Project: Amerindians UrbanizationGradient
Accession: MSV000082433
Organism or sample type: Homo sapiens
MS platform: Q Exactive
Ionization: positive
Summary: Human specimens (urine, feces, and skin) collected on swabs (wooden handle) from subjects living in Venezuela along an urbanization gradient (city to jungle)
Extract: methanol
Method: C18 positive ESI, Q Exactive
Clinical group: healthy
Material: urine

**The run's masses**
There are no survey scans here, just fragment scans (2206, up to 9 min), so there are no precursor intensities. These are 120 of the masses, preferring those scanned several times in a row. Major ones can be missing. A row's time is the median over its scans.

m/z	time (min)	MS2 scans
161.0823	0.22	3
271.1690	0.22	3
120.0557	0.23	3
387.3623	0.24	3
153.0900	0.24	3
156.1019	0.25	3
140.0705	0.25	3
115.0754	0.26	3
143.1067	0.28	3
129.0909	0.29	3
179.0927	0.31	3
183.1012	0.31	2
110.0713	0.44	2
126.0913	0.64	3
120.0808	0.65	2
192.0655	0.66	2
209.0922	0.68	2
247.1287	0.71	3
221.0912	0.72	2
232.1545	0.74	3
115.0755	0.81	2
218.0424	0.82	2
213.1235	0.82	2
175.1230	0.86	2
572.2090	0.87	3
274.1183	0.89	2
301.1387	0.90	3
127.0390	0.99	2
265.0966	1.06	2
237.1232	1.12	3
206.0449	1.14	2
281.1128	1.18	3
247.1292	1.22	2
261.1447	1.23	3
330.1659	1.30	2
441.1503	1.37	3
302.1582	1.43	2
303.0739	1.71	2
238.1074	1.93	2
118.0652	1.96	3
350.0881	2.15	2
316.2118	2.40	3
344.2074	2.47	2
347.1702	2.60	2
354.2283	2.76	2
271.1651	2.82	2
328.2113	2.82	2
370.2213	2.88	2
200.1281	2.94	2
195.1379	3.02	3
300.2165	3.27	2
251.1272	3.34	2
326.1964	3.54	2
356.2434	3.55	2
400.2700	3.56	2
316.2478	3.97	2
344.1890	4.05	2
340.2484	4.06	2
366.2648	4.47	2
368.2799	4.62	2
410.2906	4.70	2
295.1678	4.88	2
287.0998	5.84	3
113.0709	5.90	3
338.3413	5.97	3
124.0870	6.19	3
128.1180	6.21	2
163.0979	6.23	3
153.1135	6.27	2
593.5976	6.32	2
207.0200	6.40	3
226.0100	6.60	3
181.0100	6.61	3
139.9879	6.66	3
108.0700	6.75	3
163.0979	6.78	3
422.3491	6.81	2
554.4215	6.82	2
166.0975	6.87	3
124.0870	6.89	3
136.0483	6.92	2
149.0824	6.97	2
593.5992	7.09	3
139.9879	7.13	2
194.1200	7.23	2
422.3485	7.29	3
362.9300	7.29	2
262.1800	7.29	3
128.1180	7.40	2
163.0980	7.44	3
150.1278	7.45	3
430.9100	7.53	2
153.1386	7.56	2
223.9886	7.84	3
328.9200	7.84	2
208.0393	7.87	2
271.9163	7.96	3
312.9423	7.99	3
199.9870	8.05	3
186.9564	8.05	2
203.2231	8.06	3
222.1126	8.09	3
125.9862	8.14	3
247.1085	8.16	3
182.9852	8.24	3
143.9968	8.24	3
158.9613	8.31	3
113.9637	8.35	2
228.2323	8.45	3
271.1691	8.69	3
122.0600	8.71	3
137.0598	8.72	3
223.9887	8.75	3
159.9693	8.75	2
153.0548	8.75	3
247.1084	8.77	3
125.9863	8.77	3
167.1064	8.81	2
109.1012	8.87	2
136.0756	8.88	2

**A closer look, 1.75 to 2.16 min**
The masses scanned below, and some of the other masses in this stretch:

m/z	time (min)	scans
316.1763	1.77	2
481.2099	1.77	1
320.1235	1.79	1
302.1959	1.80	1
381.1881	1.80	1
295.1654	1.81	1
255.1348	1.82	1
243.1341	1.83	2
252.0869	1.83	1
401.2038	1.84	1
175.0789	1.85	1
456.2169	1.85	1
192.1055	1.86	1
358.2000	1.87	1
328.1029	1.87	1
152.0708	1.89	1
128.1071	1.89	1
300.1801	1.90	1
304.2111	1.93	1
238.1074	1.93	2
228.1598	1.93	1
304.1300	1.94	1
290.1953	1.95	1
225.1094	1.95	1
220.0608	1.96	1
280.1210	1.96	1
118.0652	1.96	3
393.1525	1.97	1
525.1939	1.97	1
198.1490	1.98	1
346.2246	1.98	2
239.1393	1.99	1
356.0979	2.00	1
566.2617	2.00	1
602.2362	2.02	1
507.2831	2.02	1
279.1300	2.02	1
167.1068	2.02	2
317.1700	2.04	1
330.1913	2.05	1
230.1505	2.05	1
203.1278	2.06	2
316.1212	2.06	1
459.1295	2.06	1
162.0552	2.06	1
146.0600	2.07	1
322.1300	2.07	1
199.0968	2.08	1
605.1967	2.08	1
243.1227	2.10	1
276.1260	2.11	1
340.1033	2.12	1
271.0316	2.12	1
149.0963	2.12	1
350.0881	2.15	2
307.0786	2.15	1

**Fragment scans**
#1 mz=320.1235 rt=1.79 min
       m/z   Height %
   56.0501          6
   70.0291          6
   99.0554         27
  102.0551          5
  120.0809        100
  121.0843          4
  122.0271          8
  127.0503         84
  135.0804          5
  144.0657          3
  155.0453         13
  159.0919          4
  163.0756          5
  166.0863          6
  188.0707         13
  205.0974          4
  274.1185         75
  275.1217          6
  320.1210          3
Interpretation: Fragments: 274.1185 C14H16N3O3+, 127.0503 C5H7N2O2+, 120.0809 C8H10N+. Ion C15H18N3O5+, likely [M+H]+ of C15H17N3O5; structure open. Confidence 0.88.

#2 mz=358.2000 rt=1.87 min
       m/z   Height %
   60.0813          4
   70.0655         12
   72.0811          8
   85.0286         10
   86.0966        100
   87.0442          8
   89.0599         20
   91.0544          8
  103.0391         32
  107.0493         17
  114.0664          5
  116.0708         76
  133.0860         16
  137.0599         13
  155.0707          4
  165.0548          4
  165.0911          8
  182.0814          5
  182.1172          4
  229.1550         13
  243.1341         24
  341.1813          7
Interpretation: Small ions: 116.0708 C5H10NO2+, 107.0493 C7H7O+, 103.0391 C4H7O3+, 89.0599 C4H9O2+, 86.0966 C5H12N+.

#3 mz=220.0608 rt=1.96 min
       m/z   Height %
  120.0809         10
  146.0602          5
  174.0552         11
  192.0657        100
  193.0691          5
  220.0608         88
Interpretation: Fragments: 192.0657 C10H10NO3+, 174.0552 C10H8NO2+. Ion C11H10NO4+, likely [M+H]+ of C11H9NO4; structure open. Confidence 0.98.
Possible structures for C11H9NO4 [M+H]+ (probability): 0.21 4-hydroxy-8-methoxyquinoline-2-carboxylic acid, COc1cccc2c(O)cc(C(=O)O)nc12; 0.03 3-hydroxy-1-methyl-4-oxoquinoline-2-carboxylic acid, Cn1c(C(=O)O)c(O)c(=O)c2ccccc21; 0.76 not listed

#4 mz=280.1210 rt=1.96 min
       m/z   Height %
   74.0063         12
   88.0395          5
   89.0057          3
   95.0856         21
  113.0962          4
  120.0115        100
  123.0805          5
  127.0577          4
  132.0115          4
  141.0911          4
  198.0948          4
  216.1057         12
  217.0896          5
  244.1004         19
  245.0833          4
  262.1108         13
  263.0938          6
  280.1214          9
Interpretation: Fragments: 262.1108 C11H20NO4S+, 244.1004 C11H18NO3S+, 120.0115 C3H6NO2S+, 95.0856 C7H11+. Ion C11H22NO5S+, likely [M+H]+ of C11H21NO5S; structure open. Confidence 0.99.
Possible structures for C11H21NO5S [M+H]+ (probability): 0.15 CCCCCC(O)C(SCC(N)C(=O)O)C(=O)O (in silico); 0.85 not listed

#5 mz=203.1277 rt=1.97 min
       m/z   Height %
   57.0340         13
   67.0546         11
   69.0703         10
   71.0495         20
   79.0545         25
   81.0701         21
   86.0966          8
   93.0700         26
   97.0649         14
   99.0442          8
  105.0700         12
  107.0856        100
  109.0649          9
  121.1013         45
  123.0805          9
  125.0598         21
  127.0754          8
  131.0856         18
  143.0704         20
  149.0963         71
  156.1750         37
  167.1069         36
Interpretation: Peaks explained: 167.1069 C10H15O2+, 149.0963 C10H13O+, 121.1013 C9H13+, 107.0856 C8H11+. Ion C10H19O4+, likely [M+H]+ of C10H18O4; structure open. Confidence 0.96.

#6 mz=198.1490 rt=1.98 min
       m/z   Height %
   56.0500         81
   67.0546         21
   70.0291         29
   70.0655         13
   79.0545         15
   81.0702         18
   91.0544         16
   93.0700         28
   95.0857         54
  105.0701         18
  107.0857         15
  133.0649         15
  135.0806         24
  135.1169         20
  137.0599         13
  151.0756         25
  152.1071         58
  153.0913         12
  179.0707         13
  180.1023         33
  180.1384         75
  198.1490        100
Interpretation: Fragments: 180.1384 C11H18NO+, 56.0500 C3H6N+. The ion is C11H20NO2+. Confidence 0.98.

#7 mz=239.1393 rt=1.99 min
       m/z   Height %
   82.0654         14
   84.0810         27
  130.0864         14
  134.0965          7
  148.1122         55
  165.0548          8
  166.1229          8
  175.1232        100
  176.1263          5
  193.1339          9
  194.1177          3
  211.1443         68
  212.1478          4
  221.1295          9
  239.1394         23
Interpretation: Fragments: 211.1443 C11H19N2O2+, 175.1232 C11H15N2+. Best ion formula, uncertain: C12H19N2O3+. Confidence 0.82. Class: Carboxylic acids and derivatives.
Possible structures for C12H18N2O3 [M+H]+ (probability): 0.19 2-amino-6-(2-formyl-5-methylpyrrol-1-yl)hexanoic acid, Cc1ccc(C=O)n1CCCCC(N)C(=O)O (in silico); 0.81 not listed

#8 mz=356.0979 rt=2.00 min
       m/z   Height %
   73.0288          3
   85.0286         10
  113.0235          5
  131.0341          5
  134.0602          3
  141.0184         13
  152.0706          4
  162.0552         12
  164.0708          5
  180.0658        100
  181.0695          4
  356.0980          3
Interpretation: Fragments: 180.0658 C9H10NO3+, 162.0552 C9H8NO2+, 141.0184 C6H5O4+, 85.0286 C4H5O2+. The ion is C15H18NO9+. Confidence 1.00.

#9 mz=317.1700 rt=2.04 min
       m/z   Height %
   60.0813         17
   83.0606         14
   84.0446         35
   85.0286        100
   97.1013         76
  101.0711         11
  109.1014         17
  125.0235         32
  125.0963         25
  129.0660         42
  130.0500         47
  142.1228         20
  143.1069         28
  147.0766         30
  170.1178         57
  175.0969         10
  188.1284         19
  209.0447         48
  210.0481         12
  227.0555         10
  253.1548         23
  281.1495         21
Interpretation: Ion C14H25N2O6+, likely [M+H]+ of C14H24N2O6; structure open. Confidence 0.97.

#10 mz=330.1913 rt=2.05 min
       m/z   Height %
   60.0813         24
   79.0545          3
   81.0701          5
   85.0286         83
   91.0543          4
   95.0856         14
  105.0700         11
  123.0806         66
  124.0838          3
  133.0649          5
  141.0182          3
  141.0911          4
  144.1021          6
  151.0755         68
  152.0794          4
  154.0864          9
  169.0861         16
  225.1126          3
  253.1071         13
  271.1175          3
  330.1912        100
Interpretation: Assigned ions: 151.0755 C9H11O2+, 85.0286 C4H5O2+. Fragments are those of a acylcarnitine. Mass fits CAR 9:2;O2, C16H27NO6, as [M+H]+.

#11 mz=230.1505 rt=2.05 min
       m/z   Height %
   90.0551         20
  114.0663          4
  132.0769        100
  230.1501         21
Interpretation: Assigned ions: 132.0769 C4H10N3O2+, 90.0551 C3H8NO2+. Ion C10H20N3O3+, likely [M+H]+ of C10H19N3O3; structure open. Confidence 0.98.

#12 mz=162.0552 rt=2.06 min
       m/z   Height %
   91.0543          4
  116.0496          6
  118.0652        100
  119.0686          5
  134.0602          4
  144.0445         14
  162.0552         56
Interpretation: Fragments: 144.0445 C9H6NO+, 118.0652 C8H8N+, 116.0496 C8H6N+. Indole-3-carboxylic acid, C9H7NO2, [M+H]+, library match (level 2). SMILES c1ccc2[nH]cc(C(=O)O)c2c1

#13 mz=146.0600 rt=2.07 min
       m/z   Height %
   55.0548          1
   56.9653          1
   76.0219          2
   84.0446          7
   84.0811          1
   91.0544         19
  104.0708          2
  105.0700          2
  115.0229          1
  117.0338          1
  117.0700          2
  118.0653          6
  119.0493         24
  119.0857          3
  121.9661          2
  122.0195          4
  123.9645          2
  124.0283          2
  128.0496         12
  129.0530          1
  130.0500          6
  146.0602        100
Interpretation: Fragments: 119.0493 C8H7O+, 91.0544 C7H7+. The ion is C9H8NO+. Confidence 1.00.

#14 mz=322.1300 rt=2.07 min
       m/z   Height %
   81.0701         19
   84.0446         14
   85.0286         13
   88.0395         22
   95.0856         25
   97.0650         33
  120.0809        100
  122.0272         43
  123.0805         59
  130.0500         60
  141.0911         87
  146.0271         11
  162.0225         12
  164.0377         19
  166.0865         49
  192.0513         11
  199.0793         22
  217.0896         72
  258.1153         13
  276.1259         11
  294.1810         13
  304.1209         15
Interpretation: Assigned ions: 217.0896 C10H17O3S+, 166.0865 C9H12NO2+, 141.0911 C8H13O2+, 130.0500 C5H8NO3+, 123.0805 C8H11O+, 120.0809 C8H10N+. Ion C13H24NO6S+, likely [M+H]+ of C13H23NO6S; structure open. Confidence 0.97.

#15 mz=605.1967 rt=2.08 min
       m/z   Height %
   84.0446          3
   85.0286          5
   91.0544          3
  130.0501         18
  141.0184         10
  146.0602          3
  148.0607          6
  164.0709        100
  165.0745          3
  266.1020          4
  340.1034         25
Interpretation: Tentative formulas, best first: C28H33N2O13+, score 0.09. Small ions: 130.0501 C5H8NO3+.

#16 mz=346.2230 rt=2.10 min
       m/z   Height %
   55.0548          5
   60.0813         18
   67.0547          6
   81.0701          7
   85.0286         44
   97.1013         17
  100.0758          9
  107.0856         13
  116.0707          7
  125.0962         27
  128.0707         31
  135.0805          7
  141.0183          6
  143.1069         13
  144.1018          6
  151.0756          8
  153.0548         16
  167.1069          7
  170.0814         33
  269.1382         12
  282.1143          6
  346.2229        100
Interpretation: Fragment formulas: 170.0814 C8H12NO3+, 85.0286 C4H5O2+. acylcarnitine; CAR 10:1;O2; C17H31NO6; [M+H]+.

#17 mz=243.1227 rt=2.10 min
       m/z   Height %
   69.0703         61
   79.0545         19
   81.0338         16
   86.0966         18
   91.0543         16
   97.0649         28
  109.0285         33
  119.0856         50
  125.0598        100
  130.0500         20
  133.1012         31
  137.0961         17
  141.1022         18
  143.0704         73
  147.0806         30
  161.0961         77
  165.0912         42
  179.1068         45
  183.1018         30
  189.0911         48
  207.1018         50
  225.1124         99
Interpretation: Fragment formulas: 225.1124 C12H17O4+, 161.0961 C11H13O+, 143.0704 C7H11O3+, 125.0598 C7H9O2+. Ion C12H19O5+; neutral C12H18O5, RDBE 4; structure open.

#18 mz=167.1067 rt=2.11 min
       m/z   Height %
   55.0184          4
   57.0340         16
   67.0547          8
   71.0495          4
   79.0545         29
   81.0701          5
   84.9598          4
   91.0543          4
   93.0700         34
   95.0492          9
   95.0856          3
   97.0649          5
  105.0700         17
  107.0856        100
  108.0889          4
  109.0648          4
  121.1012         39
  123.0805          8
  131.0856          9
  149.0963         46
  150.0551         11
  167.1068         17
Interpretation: Comes out with scan 5, and the two masses fit one molecule, C10H18O4, as [M+H]+ there and [M+H-2H2O]+ here. The ion is then C10H15O2+.

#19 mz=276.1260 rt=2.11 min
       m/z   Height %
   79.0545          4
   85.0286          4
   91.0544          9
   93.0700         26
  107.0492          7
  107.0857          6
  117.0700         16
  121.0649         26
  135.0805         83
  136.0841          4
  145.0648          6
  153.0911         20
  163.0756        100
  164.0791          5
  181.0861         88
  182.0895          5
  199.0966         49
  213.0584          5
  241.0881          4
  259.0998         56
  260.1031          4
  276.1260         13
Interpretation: Fragment formulas: 181.0861 C10H13O3+, 163.0756 C10H11O2+. The ion is C12H22NO4S+. Confidence 0.99.

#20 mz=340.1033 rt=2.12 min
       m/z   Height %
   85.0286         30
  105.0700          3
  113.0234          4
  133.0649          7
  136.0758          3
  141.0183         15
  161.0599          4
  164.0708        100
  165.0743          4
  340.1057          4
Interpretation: Peaks explained: 164.0708 C9H10NO2+, 141.0183 C6H5O4+, 133.0649 C9H9O+, 113.0234 C5H5O3+, 85.0286 C4H5O2+. Ion C15H18NO8+, likely [M+H]+ of C15H17NO8; structure open. Confidence 0.96.
Possible structures for C15H17NO8 [M+H]+ (probability): 0.27 O=C1CCc2cc(OC3OC(C(=O)O)C(O)C(O)C3O)ccc2N1; 0.04 C=CC(=O)Nc1ccc(OC2OC(C(=O)O)C(O)C(O)C2O)cc1; 0.04 5-Hydroxy-6-methoxyindole glucuronide, COc1cc2[nH]ccc2cc1OC1OC(C(=O)O)C(O)C(O)C1O; 0.65 not listed

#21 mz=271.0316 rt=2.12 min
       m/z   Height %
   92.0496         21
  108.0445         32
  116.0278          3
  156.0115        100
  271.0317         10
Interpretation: Assigned product ions: 156.0115 C6H6NO2S+, 108.0445 C6H6NO+, 92.0496 C6H6N+. Putatively sulfamethizole (C9H10N4O2S2, [M+H]+): Cc1nnc(NS(=O)(=O)c2ccc(N)cc2)s1

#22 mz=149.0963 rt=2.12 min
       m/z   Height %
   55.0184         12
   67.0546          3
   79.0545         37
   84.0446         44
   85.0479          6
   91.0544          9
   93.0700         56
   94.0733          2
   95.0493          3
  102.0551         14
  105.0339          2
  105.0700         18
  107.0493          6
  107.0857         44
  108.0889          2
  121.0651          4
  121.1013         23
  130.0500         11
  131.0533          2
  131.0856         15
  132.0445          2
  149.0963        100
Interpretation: Fragment formulas: 107.0857 C8H11+, 93.0700 C7H9+, 79.0545 C6H7+. The ion is C10H13O+. Confidence 1.00.

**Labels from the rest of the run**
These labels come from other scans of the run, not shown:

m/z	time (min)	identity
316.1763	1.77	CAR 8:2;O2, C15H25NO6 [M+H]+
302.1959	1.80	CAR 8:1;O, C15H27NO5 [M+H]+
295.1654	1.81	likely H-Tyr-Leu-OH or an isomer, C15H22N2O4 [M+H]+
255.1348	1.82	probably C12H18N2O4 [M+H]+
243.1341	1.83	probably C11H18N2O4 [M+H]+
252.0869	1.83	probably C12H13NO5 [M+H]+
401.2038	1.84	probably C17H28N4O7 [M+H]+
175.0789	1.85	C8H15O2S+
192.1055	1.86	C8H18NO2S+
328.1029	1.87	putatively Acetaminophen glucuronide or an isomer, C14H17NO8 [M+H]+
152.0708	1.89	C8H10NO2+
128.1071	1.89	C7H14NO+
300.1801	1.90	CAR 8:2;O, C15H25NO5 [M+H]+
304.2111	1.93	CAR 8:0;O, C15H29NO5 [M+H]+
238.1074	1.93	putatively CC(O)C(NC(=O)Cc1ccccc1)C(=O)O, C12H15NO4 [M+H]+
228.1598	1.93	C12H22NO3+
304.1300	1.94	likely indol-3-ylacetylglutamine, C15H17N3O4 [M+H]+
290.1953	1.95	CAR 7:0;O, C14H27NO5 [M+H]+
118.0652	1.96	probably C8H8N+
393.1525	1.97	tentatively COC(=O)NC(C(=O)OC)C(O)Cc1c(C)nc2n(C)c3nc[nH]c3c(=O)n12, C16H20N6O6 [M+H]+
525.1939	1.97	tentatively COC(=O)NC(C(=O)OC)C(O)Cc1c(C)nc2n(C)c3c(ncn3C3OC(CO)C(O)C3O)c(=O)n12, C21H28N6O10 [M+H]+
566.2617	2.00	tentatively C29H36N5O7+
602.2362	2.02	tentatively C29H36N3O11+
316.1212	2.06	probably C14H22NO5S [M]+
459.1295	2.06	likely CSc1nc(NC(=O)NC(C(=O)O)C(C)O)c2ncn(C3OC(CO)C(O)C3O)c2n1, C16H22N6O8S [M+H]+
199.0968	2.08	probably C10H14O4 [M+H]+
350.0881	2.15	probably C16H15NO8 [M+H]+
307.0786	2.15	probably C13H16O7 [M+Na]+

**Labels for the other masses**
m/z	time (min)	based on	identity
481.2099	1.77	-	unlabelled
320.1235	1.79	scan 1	probably C15H17N3O5 [M+H]+
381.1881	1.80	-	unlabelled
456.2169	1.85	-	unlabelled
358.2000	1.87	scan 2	unlabelled
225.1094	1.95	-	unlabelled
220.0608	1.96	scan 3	probably C11H9NO4 [M+H]+
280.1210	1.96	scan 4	probably C11H21NO5S [M+H]+
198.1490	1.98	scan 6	C11H20NO2+
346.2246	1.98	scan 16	CAR 10:1;O2, C17H31NO6 [M+H]+
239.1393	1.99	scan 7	tentatively C12H19N2O3+
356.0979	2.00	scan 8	C15H18NO9+
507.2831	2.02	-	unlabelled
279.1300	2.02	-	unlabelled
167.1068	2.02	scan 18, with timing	probably [M+H-2H2O]+ of the molecule that gives 203.1278 (C10H18O4)
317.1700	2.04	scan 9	probably C14H24N2O6 [M+H]+
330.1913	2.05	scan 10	CAR 9:2;O2, C16H27NO6 [M+H]+
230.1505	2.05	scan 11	probably C10H19N3O3 [M+H]+
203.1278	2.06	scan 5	probably C10H18O4 [M+H]+
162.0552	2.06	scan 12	putatively Indole-3-carboxylic acid, C9H7NO2 [M+H]+
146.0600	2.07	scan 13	C9H8NO+
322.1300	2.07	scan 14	probably C13H23NO6S [M+H]+
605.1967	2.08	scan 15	unlabelled
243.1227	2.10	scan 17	C12H19O5+
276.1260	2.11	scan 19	C12H22NO4S+
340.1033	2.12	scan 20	probably C15H17NO8 [M+H]+
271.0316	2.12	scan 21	putatively sulfamethizole, C9H10N4O2S2 [M+H]+, often an added standard
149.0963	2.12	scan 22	C10H13O+

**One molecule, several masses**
- At 2.06 min, 2 masses probably come from one molecule, C10H18O4: 203.1278 [M+H]+ and 167.1068 [M+H-2H2O]+.